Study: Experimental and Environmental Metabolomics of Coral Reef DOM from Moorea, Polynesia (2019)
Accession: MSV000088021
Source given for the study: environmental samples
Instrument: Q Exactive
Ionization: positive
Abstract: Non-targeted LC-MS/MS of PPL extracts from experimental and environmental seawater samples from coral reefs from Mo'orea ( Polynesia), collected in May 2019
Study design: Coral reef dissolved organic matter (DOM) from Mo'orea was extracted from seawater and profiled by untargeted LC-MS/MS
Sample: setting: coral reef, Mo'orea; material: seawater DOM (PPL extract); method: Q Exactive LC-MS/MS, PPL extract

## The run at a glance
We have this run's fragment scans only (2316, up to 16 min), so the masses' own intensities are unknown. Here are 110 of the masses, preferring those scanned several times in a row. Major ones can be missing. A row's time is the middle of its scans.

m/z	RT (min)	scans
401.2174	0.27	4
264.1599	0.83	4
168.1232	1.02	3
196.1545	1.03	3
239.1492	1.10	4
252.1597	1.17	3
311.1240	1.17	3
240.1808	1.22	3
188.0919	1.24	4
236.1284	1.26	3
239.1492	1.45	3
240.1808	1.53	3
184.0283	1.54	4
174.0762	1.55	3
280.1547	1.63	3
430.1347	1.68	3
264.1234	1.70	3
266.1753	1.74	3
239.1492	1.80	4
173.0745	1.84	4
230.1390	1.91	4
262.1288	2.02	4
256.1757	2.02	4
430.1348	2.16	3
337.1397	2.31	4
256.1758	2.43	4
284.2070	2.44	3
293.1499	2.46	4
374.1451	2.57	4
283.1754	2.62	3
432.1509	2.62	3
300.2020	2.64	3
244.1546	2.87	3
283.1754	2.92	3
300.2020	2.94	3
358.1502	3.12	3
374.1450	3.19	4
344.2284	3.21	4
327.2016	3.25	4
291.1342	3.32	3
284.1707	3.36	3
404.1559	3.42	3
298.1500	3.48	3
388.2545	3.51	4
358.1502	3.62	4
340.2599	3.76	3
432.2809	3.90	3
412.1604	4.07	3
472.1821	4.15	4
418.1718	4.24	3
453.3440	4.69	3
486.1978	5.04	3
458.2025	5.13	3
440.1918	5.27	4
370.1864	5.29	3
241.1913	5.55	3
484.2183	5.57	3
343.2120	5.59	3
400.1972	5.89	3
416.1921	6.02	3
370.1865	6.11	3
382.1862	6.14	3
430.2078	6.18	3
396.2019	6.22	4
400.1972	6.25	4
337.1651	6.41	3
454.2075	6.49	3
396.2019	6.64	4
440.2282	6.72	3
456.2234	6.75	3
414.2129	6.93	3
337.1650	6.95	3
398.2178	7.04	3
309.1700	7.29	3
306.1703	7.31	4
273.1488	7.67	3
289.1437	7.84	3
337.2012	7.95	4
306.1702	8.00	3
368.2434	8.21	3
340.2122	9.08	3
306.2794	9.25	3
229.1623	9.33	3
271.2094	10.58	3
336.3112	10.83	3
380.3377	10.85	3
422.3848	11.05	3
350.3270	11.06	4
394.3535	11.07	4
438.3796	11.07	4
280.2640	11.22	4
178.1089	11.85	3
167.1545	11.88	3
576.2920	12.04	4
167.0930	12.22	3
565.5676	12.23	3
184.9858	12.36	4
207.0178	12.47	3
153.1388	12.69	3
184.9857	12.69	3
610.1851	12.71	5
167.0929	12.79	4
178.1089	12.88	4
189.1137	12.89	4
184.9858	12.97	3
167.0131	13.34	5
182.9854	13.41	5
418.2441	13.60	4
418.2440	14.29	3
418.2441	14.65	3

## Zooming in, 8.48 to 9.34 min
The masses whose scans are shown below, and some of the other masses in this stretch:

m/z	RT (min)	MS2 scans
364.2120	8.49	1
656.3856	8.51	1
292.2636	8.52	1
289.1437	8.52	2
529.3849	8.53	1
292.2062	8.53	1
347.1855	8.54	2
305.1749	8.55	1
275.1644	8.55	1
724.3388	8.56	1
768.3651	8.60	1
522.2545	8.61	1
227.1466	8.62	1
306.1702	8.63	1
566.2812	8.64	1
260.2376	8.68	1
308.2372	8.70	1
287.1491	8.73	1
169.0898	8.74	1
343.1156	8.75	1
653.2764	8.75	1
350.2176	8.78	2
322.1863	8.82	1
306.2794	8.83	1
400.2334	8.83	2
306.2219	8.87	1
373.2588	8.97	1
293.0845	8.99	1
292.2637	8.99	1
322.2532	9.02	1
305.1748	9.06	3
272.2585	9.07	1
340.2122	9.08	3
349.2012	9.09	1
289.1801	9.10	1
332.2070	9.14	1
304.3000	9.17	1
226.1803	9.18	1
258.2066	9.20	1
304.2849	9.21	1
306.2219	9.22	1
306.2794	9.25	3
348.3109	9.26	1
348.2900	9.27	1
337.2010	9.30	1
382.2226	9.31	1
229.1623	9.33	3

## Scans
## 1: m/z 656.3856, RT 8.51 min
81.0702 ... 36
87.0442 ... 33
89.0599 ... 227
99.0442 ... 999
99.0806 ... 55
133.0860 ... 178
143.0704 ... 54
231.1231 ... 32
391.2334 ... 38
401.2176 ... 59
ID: C30H58NO14+; most likely C30H54O14 as [M+NH4]+. No structure assigned. Likely class: Carboxylic acids and derivatives.
Peaks:
143.0704 C7H11O3+
133.0860 C6H13O3+
99.0806 C6H11O+
99.0442 C5H7O2+
89.0599 C4H9O2+

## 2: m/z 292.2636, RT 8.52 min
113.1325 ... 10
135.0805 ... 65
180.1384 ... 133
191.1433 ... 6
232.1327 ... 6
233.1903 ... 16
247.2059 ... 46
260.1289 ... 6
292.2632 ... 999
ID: C19H34NO+; most likely C19H33NO as [M+H]+. No structure assigned. Likely class: Benzene and substituted derivatives.
Peaks:
292.2632 C19H34NO+ (precursor)
247.2059 C17H27O+ (loss of C2H7N)
233.1903 C16H25O+ (loss of C3H9N)
191.1433 C13H19O+
180.1384 C11H18NO+
135.0805 C9H11O+
113.1325 C8H17+

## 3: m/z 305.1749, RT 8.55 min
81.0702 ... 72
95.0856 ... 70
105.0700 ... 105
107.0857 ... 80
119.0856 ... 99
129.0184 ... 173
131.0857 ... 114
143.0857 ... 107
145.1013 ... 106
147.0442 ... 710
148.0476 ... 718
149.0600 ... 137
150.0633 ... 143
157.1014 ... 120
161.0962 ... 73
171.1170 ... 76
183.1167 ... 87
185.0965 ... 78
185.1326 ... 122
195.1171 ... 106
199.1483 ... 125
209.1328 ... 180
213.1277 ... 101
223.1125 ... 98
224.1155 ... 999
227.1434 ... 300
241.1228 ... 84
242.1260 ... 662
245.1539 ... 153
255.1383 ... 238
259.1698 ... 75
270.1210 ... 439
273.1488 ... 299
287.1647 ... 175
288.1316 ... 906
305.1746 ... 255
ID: The ion is C18H25O4+. This scan alone may not settle the call.

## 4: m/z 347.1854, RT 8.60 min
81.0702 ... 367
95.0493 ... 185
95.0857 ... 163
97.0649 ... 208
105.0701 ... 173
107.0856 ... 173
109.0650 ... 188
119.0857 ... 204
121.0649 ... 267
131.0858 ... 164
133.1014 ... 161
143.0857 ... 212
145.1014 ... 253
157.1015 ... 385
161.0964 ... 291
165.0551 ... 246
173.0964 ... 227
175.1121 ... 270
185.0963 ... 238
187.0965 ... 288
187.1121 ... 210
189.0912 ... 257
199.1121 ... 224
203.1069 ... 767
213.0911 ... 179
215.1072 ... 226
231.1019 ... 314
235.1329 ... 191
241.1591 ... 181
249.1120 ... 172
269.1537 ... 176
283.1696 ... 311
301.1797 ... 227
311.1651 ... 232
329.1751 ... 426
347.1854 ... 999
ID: The ion is C20H27O5+.
Peaks:
347.1854 C20H27O5+ (precursor)
329.1751 C20H25O4+ (loss of H2O)
311.1651 C20H23O3+ (loss of 2 H2O)
301.1797 C19H25O3+ (loss of CH2O2)
283.1696 C19H23O2+ (loss of CH2O2 + H2O)
269.1537 C18H21O2+ (loss of C2H6O3)
249.1120 C14H17O4+ (loss of C6H10O)
241.1591 C17H21O+
235.1329 C14H19O3+
231.1019 C14H15O3+
215.1072 C14H15O2+
213.0911 C14H13O2+
203.1069 C13H15O2+
199.1121 C14H15O+
189.0912 C12H13O2+
187.1121 C13H15O+
187.0965 C9H15O4+
185.0963 C13H13O+
175.1121 C12H15O+
173.0964 C12H13O+
165.0551 C9H9O3+
161.0964 C11H13O+
157.1015 C12H13+
145.1014 C11H13+
143.0857 C11H11+
133.1014 C10H13+
131.0858 C10H11+
121.0649 C8H9O+
119.0857 C9H11+
109.0650 C7H9O+
107.0856 C8H11+
105.0701 C8H9+
97.0649 C6H9O+
95.0857 C7H11+
95.0493 C6H7O+
81.0702 C6H9+

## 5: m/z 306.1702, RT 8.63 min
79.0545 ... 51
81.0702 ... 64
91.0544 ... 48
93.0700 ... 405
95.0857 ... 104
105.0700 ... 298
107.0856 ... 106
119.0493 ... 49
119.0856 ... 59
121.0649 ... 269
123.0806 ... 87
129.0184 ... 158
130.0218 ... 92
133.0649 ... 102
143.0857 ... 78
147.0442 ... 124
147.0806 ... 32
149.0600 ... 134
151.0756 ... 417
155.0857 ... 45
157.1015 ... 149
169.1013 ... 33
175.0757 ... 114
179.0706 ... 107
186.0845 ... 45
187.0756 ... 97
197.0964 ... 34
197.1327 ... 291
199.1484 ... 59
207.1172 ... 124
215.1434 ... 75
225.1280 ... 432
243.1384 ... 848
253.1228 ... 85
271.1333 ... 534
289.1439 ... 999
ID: C17H24NO4+; most likely C17H20O4 as [M+NH4]+. No structure assigned.
Peaks:
289.1439 C17H21O4+ (loss of NH3)
271.1333 C17H19O3+ (loss of H2O + NH3)
253.1228 C17H17O2+ (loss of 2 H2O + NH3)
243.1384 C16H19O2+ (loss of CH5NO2)
225.1280 C16H17O+
215.1434 C15H19O+ (loss of C2H5NO3)
207.1172 C16H15+
199.1484 C15H19+
197.1327 C15H17+
187.0756 C12H11O2+
179.0706 C10H11O3+
175.0757 C11H11O2+
157.1015 C12H13+
155.0857 C12H11+
151.0756 C9H11O2+
149.0600 C9H9O2+
147.0442 C9H7O2+
143.0857 C11H11+
133.0649 C9H9O+
129.0184 C5H5O4+
123.0806 C8H11O+
121.0649 C8H9O+
119.0856 C9H11+
119.0493 C8H7O+
107.0856 C8H11+
105.0700 C8H9+
95.0857 C7H11+
93.0700 C7H9+
91.0544 C7H7+
81.0702 C6H9+
79.0545 C6H7+

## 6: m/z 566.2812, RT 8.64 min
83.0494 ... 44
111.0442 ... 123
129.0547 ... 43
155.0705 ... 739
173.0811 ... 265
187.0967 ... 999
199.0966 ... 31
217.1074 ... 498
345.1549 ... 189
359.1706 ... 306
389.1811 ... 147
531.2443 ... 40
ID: C25H44NO13+; most likely C25H40O13 as [M+NH4]+. No structure assigned.
Peaks:
389.1811 C18H29O9+
359.1706 C17H27O8+
345.1549 C16H25O8+
217.1074 C10H17O5+
187.0967 C9H15O4+
173.0811 C8H13O4+
155.0705 C8H11O3+
129.0547 C6H9O3+
111.0442 C6H7O2+
83.0494 C5H7O+

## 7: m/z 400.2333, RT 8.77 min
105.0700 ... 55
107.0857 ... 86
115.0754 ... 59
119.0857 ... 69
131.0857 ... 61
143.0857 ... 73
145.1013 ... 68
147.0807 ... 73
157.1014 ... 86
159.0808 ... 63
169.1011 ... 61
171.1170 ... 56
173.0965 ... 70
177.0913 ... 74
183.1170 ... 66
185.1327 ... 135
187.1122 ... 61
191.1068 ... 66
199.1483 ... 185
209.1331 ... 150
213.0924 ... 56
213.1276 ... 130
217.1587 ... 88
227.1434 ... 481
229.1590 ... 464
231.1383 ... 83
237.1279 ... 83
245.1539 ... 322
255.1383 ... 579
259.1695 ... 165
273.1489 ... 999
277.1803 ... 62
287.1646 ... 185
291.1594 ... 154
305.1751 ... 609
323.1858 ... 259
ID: C20H34NO7+; most likely C20H30O7 as [M+NH4]+. No structure assigned.
Peaks:
323.1858 C18H27O5+ (loss of C2H7NO2)
305.1751 C18H25O4+
291.1594 C17H23O4+
287.1646 C18H23O3+
277.1803 C17H25O3+
273.1489 C17H21O3+
259.1695 C17H23O2+
255.1383 C17H19O2+
237.1279 C17H17O+
217.1587 C15H21O+
213.1276 C15H17O+
209.1331 C16H17+
199.1483 C15H19+
191.1068 C12H15O2+
187.1122 C13H15O+
185.1327 C14H17+
183.1170 C14H15+
177.0913 C11H13O2+
173.0965 C12H13O+
171.1170 C13H15+
169.1011 C13H13+
159.0808 C11H11O+
157.1014 C12H13+
147.0807 C10H11O+
145.1013 C11H13+
143.0857 C11H11+
131.0857 C10H11+
119.0857 C9H11+
115.0754 C6H11O2+
107.0857 C8H11+
105.0700 C8H9+

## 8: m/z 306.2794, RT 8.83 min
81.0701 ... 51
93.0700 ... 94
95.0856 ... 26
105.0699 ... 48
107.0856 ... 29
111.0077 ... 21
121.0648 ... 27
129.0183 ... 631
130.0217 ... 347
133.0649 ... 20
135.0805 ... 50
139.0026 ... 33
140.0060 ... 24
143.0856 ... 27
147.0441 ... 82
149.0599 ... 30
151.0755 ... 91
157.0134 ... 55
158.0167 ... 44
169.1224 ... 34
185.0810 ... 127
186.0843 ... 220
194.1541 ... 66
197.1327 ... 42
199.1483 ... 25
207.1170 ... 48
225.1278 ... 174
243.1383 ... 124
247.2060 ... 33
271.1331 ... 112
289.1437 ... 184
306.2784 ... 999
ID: The ion is C20H36NO+. This scan alone may not settle the call.

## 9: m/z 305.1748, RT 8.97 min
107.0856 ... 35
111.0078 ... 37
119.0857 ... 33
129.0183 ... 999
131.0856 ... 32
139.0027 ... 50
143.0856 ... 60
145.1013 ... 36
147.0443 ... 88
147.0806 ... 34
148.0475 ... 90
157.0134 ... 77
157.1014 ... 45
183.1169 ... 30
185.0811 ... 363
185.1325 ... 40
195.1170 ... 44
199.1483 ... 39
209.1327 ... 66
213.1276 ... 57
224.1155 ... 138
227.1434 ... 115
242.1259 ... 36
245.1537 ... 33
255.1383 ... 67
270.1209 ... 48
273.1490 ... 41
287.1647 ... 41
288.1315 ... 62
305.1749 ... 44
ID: The ion is C18H25O4+. This scan alone may not settle the call.
Peaks:
305.1749 C18H25O4+ (precursor)
287.1647 C18H23O3+ (loss of H2O)
273.1490 C17H21O3+ (loss of CH4O)
255.1383 C17H19O2+
227.1434 C16H19O+ (loss of C2H6O3)
213.1276 C15H17O+ (loss of C3H8O3)
209.1327 C16H17+
195.1170 C15H15+
185.1325 C14H17+
185.0811 C9H13O4+
157.1014 C12H13+
147.0443 C9H7O2+
143.0856 C11H11+
129.0183 C5H5O4+

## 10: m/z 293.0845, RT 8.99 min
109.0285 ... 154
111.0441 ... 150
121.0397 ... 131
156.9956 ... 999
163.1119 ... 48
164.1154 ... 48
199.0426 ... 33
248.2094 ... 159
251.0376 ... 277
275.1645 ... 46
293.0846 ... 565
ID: [M+H]+ of C15H16O4S; best candidate, uncertain: 4-((4-Isopropoxyphenyl)sulfonyl)phenol, CC(C)Oc1ccc(S(=O)(=O)c2ccc(O)cc2)cc1. Likely class: Benzene and substituted derivatives.
Peaks:
293.0846 C15H17O4S+ (precursor)
251.0376 C12H11O4S+ (loss of C3H6)
163.1119 C11H15O+
156.9956 C6H5O3S+
111.0441 C6H7O2+
109.0285 C6H5O2+
Candidates for C15H16O4S [M+H]+, with the chance of each:
4-((4-Isopropoxyphenyl)sulfonyl)phenol, CC(C)Oc1ccc(S(=O)(=O)c2ccc(O)cc2)cc1: 0.53
something else: 0.47

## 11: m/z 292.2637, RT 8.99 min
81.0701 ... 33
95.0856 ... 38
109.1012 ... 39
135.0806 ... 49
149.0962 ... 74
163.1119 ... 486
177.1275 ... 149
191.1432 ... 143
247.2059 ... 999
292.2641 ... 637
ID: The ion is C19H34NO+. Likely class: Benzene and substituted derivatives.
Peaks:
292.2641 C19H34NO+ (precursor)
247.2059 C17H27O+ (loss of C2H7N)
191.1432 C13H19O+
177.1275 C12H17O+
163.1119 C11H15O+
149.0962 C10H13O+
135.0806 C9H11O+

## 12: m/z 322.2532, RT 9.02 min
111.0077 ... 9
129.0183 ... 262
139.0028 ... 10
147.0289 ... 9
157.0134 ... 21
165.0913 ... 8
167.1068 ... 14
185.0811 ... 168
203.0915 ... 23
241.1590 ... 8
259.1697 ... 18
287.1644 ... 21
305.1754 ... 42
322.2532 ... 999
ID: No confident match or formula.

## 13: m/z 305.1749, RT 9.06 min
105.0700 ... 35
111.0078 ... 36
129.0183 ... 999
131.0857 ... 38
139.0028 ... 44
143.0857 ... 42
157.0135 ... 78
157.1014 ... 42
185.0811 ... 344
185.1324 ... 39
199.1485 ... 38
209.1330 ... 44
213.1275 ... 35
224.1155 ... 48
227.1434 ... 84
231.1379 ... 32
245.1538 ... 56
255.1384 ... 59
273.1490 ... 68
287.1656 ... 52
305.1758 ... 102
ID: The ion is C18H25O4+. This scan alone may not settle the call.
Peaks:
305.1758 C18H25O4+ (precursor)
287.1656 C18H23O3+ (loss of H2O)
273.1490 C17H21O3+ (loss of CH4O)
255.1384 C17H19O2+
245.1538 C16H21O2+ (loss of C2H4O2)
227.1434 C16H19O+ (loss of C2H6O3)
209.1330 C16H17+
185.0811 C9H13O4+
157.1014 C12H13+
143.0857 C11H11+
129.0183 C5H5O4+

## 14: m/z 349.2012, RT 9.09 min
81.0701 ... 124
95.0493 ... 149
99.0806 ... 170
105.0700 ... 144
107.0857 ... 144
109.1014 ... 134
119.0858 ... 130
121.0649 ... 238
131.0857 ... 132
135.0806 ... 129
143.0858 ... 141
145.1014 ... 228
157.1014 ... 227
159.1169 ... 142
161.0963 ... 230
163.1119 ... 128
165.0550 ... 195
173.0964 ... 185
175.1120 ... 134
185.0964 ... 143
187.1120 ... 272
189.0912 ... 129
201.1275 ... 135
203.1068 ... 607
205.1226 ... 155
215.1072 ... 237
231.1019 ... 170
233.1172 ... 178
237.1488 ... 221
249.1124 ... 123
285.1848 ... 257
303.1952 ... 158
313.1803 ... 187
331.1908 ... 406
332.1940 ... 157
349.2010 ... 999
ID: The ion is C20H29O5+.
Peaks:
349.2010 C20H29O5+ (precursor)
331.1908 C20H27O4+ (loss of H2O)
313.1803 C20H25O3+ (loss of 2 H2O)
303.1952 C19H27O3+ (loss of CH2O2)
285.1848 C19H25O2+ (loss of CH2O2 + H2O)
249.1124 C14H17O4+
237.1488 C14H21O3+
233.1172 C14H17O3+
231.1019 C14H15O3+
215.1072 C14H15O2+
205.1226 C13H17O2+
203.1068 C13H15O2+
201.1275 C14H17O+
189.0912 C12H13O2+
187.1120 C13H15O+
185.0964 C13H13O+
175.1120 C12H15O+
173.0964 C12H13O+
165.0550 C9H9O3+
163.1119 C11H15O+
161.0963 C11H13O+
159.1169 C12H15+
157.1014 C12H13+
145.1014 C11H13+
143.0858 C11H11+
135.0806 C9H11O+
131.0857 C10H11+
121.0649 C8H9O+
119.0858 C9H11+
109.1014 C8H13+
107.0857 C8H11+
105.0700 C8H9+
99.0806 C6H11O+
95.0493 C6H7O+
81.0701 C6H9+

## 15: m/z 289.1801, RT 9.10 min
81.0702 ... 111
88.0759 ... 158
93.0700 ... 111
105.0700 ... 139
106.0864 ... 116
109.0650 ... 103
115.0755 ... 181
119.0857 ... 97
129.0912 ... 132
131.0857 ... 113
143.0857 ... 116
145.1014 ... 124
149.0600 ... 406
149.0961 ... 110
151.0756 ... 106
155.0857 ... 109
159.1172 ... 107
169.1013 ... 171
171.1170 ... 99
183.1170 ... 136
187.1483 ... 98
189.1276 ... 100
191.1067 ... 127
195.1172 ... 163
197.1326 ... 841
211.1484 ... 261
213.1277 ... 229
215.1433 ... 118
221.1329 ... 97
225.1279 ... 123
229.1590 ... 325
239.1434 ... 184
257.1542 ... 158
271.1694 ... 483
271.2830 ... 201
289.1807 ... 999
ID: The ion is C18H25O3+.
Peaks:
289.1807 C18H25O3+ (precursor)
271.1694 C18H23O2+ (loss of H2O)
257.1542 C17H21O2+ (loss of CH4O)
239.1434 C17H19O+
229.1590 C16H21O+ (loss of C2H4O2)
225.1279 C16H17O+
221.1329 C17H17+
215.1433 C15H19O+ (loss of C3H6O2)
213.1277 C15H17O+ (loss of C3H8O2)
211.1484 C16H19+ (loss of C2H6O3)
197.1326 C15H17+ (loss of C3H8O3)
195.1172 C15H15+
191.1067 C12H15O2+ (loss of C6H10O)
189.1276 C13H17O+
187.1483 C14H19+
183.1170 C14H15+
171.1170 C13H15+
169.1013 C13H13+
159.1172 C12H15+
155.0857 C12H11+
151.0756 C9H11O2+
149.0961 C10H13O+
149.0600 C9H9O2+
145.1014 C11H13+
143.0857 C11H11+
131.0857 C10H11+
129.0912 C7H13O2+
119.0857 C9H11+
115.0755 C6H11O2+
109.0650 C7H9O+
105.0700 C8H9+
93.0700 C7H9+
81.0702 C6H9+

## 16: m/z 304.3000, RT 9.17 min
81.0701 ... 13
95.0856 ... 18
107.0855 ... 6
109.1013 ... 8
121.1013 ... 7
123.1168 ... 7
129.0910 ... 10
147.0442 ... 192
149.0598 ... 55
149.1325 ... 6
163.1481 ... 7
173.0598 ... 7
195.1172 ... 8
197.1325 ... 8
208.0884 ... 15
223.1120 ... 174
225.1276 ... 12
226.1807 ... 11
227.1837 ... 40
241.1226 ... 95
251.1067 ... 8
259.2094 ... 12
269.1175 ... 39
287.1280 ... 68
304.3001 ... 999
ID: Ion formula probably C21H38N+. This scan alone may not settle the call.

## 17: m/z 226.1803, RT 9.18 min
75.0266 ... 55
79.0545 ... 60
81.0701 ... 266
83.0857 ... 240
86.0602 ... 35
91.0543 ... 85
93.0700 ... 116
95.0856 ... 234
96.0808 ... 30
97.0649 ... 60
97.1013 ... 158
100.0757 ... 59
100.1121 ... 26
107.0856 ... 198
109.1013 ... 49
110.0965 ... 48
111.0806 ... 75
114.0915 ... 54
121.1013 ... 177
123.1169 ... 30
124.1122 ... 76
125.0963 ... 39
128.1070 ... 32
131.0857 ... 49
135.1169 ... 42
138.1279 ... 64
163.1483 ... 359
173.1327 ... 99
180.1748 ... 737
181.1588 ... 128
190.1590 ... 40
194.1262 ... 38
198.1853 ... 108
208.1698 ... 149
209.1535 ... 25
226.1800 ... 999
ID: Level 3: related to the [M+H-H2O]+ ion of Brassylic acid, O=C(O)CCCCCCCCCCCC(=O)O, with +HN -O (-0.9840 Da). (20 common, 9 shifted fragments) That gives C13H24NO2+. Likely change: O replaced by NH (such as acid to amide). Treat the relationship as a lead only.
Peaks:
226.1800 C13H24NO2+ (precursor)
209.1535 C13H21O2+ (loss of NH3)
208.1698 C13H22NO+ (loss of H2O)
190.1590 C13H20N+ (loss of 2 H2O)
181.1588 C12H21O+ (loss of CH3NO)
180.1748 C12H22N+ (loss of CH2O2)
173.1327 C13H17+ (loss of 2 H2O + NH3)
163.1483 C12H19+ (loss of CH5NO2)
138.1279 C9H16N+ (loss of C4H8O2)
135.1169 C10H15+ (loss of C3H9NO2)
131.0857 C10H11+
128.1070 C7H14NO+ (loss of C6H10O)
125.0963 C8H13O+
124.1122 C8H14N+
123.1169 C9H15+
121.1013 C9H13+
114.0915 C6H12NO+
111.0806 C7H11O+
110.0965 C7H12N+
109.1013 C8H13+
107.0856 C8H11+
100.0757 C5H10NO+
97.1013 C7H13+
97.0649 C6H9O+
96.0808 C6H10N+
95.0856 C7H11+
93.0700 C7H9+
91.0543 C7H7+
83.0857 C6H11+
81.0701 C6H9+
79.0545 C6H7+

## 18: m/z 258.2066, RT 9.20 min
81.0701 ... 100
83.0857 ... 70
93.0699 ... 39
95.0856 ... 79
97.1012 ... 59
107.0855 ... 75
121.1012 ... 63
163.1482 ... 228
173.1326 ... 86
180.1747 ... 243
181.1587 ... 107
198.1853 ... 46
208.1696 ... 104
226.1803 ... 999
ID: The ion is C14H28NO3+. Likely class: Fatty Acyls.
Peaks:
226.1803 C13H24NO2+ (loss of CH4O)
208.1696 C13H22NO+
198.1853 C12H24NO+ (loss of C2H4O2)
181.1587 C12H21O+ (loss of C2H7NO2)
180.1747 C12H22N+ (loss of C2H6O3)
173.1326 C13H17+
163.1482 C12H19+
121.1012 C9H13+
107.0855 C8H11+
97.1012 C7H13+
95.0856 C7H11+
83.0857 C6H11+
81.0701 C6H9+

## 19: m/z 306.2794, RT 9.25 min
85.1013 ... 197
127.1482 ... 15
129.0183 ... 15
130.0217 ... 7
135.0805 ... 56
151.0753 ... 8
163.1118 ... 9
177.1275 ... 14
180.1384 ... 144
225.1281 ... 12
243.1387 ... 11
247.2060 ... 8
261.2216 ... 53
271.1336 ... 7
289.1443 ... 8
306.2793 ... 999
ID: C20H36NO+; most likely C20H35NO as [M+H]+. No structure assigned.
Peaks:
306.2793 C20H36NO+ (precursor)
261.2216 C18H29O+ (loss of C2H7N)
180.1384 C11H18NO+
177.1275 C12H17O+
163.1118 C11H15O+
135.0805 C9H11O+
127.1482 C9H19+
85.1013 C6H13+

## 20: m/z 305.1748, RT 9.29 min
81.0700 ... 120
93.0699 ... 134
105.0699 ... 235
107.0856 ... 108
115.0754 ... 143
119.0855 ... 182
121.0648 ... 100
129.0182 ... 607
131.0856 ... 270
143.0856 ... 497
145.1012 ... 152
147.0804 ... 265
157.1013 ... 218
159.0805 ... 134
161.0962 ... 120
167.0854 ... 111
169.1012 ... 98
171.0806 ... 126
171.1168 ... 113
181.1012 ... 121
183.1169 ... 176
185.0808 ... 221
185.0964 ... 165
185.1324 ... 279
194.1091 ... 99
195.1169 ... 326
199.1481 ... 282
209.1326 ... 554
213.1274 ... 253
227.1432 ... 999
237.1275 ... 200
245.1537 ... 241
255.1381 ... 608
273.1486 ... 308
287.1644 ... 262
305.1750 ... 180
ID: The ion is C18H25O4+.
Peaks:
305.1750 C18H25O4+ (precursor)
287.1644 C18H23O3+ (loss of H2O)
273.1486 C17H21O3+ (loss of CH4O)
255.1381 C17H19O2+
245.1537 C16H21O2+ (loss of C2H4O2)
237.1275 C17H17O+
227.1432 C16H19O+ (loss of C2H6O3)
213.1274 C15H17O+ (loss of C3H8O3)
209.1326 C16H17+
199.1481 C15H19+
195.1169 C15H15+
185.1324 C14H17+
185.0964 C13H13O+
185.0808 C9H13O4+
183.1169 C14H15+
171.1168 C13H15+
171.0806 C12H11O+
169.1012 C13H13+
167.0854 C13H11+
161.0962 C11H13O+
159.0805 C11H11O+
157.1013 C12H13+
147.0804 C10H11O+
145.1012 C11H13+
143.0856 C11H11+
131.0856 C10H11+
129.0182 C5H5O4+
121.0648 C8H9O+
119.0855 C9H11+
115.0754 C6H11O2+
107.0856 C8H11+
105.0699 C8H9+
93.0699 C7H9+
81.0700 C6H9+

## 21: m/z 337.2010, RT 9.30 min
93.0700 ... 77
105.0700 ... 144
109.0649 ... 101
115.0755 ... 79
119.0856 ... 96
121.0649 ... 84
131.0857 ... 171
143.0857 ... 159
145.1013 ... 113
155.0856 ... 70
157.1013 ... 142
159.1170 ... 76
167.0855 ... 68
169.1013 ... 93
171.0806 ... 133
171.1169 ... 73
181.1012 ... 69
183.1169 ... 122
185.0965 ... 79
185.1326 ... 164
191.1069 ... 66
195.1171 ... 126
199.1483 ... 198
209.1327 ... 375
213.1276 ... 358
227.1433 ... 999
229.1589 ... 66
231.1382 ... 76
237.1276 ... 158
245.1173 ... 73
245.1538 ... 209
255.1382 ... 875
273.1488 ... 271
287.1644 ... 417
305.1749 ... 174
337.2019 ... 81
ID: The ion is C19H29O5+.
Peaks:
337.2019 C19H29O5+ (precursor)
305.1749 C18H25O4+ (loss of CH4O)
287.1644 C18H23O3+
273.1488 C17H21O3+
255.1382 C17H19O2+
245.1538 C16H21O2+ (loss of C3H8O3)
237.1276 C17H17O+
231.1382 C15H19O2+
229.1589 C16H21O+
227.1433 C16H19O+
209.1327 C16H17+
199.1483 C15H19+
191.1069 C12H15O2+
185.1326 C14H17+
185.0965 C13H13O+
183.1169 C14H15+
181.1012 C14H13+
171.1169 C13H15+
171.0806 C12H11O+
169.1013 C13H13+
167.0855 C13H11+
159.1170 C12H15+
157.1013 C12H13+
155.0856 C12H11+
145.1013 C11H13+
143.0857 C11H11+
131.0857 C10H11+
121.0649 C8H9O+
119.0856 C9H11+
115.0755 C6H11O2+
109.0649 C7H9O+
105.0700 C8H9+
93.0700 C7H9+

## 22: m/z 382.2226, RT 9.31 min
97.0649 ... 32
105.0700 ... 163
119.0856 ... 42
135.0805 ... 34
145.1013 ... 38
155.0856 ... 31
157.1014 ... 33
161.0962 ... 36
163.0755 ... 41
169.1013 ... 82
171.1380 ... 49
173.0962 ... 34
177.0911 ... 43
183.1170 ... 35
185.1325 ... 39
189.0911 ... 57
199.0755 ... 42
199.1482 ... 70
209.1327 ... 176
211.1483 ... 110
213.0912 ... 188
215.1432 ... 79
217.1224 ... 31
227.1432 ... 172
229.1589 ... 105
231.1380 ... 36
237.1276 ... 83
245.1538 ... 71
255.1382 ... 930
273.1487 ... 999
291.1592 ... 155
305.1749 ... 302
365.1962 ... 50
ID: C20H32NO6+; most likely C20H28O6 as [M+NH4]+. No structure assigned.
Peaks:
365.1962 C20H29O6+ (loss of NH3)
305.1749 C18H25O4+ (loss of C2H7NO2)
291.1592 C17H23O4+ (loss of C3H9NO2)
273.1487 C17H21O3+
255.1382 C17H19O2+
245.1538 C16H21O2+
237.1276 C17H17O+
229.1589 C16H21O+
215.1432 C15H19O+
209.1327 C16H17+
199.1482 C15H19+
199.0755 C13H11O2+
189.0911 C12H13O2+
177.0911 C11H13O2+
171.1380 C10H19O2+
169.1013 C13H13+
163.0755 C10H11O2+
119.0856 C9H11+
105.0700 C8H9+

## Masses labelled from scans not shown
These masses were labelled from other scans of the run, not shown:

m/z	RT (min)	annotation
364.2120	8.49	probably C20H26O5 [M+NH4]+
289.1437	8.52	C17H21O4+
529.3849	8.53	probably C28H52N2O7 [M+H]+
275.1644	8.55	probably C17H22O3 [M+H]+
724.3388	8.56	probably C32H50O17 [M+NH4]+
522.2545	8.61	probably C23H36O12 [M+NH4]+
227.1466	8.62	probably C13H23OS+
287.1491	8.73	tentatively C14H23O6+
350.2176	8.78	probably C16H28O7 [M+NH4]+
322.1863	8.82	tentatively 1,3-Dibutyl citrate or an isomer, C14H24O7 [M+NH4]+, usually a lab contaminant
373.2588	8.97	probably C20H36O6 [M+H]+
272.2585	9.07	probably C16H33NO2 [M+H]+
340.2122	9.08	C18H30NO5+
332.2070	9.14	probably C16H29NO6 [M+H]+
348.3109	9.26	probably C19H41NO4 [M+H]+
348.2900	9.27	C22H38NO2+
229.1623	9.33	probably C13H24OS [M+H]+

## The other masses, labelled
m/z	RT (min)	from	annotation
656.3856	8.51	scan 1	probably C30H54O14 [M+NH4]+
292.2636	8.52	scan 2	probably C19H33NO [M+H]+
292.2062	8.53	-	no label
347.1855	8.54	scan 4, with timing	probably [M+H]+ of the molecule that gives 364.2120 (C20H26O5)
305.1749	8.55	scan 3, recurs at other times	probably C18H25O4+ (perhaps background, or a peak's tail)
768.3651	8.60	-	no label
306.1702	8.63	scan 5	probably C17H20O4 [M+NH4]+
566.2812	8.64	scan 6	probably C25H40O13 [M+NH4]+
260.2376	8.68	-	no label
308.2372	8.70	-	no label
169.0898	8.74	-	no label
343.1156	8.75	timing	probably [M+K]+ of the molecule that gives 322.1863 (tentatively 1,3-Dibutyl citrate or an isomer), usually a lab contaminant
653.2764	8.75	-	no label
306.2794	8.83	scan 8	probably C20H36NO+
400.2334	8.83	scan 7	probably C20H30O7 [M+NH4]+
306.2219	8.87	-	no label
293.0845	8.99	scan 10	tentatively 4-((4-Isopropoxyphenyl)sulfonyl)phenol, C15H16O4S [M+H]+, usually a lab contaminant
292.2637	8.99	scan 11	C19H34NO+
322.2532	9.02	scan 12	no label
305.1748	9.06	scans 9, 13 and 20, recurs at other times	probably C18H25O4+ (perhaps background, or a peak's tail)
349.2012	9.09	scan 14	C20H29O5+
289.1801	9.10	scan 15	C18H25O3+
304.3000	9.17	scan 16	tentatively C21H38N+
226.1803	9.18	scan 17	C13H24NO2+
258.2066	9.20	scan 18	C14H28NO3+
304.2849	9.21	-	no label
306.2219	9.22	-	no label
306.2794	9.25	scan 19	probably C20H35NO [M+H]+
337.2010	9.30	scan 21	C19H29O5+
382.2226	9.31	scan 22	probably C20H28O6 [M+NH4]+

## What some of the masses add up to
- At 8.49 min, 2 masses probably come from one molecule, C20H26O5: 364.2120 [M+NH4]+ and 347.1855 [M+H]+.
- At 8.82 min, 2 masses probably come from one molecule, tentatively 1,3-Dibutyl citrate or an isomer (C14H24O7), usually a lab contaminant: 322.1863 [M+NH4]+ and 343.1156 [M+K]+.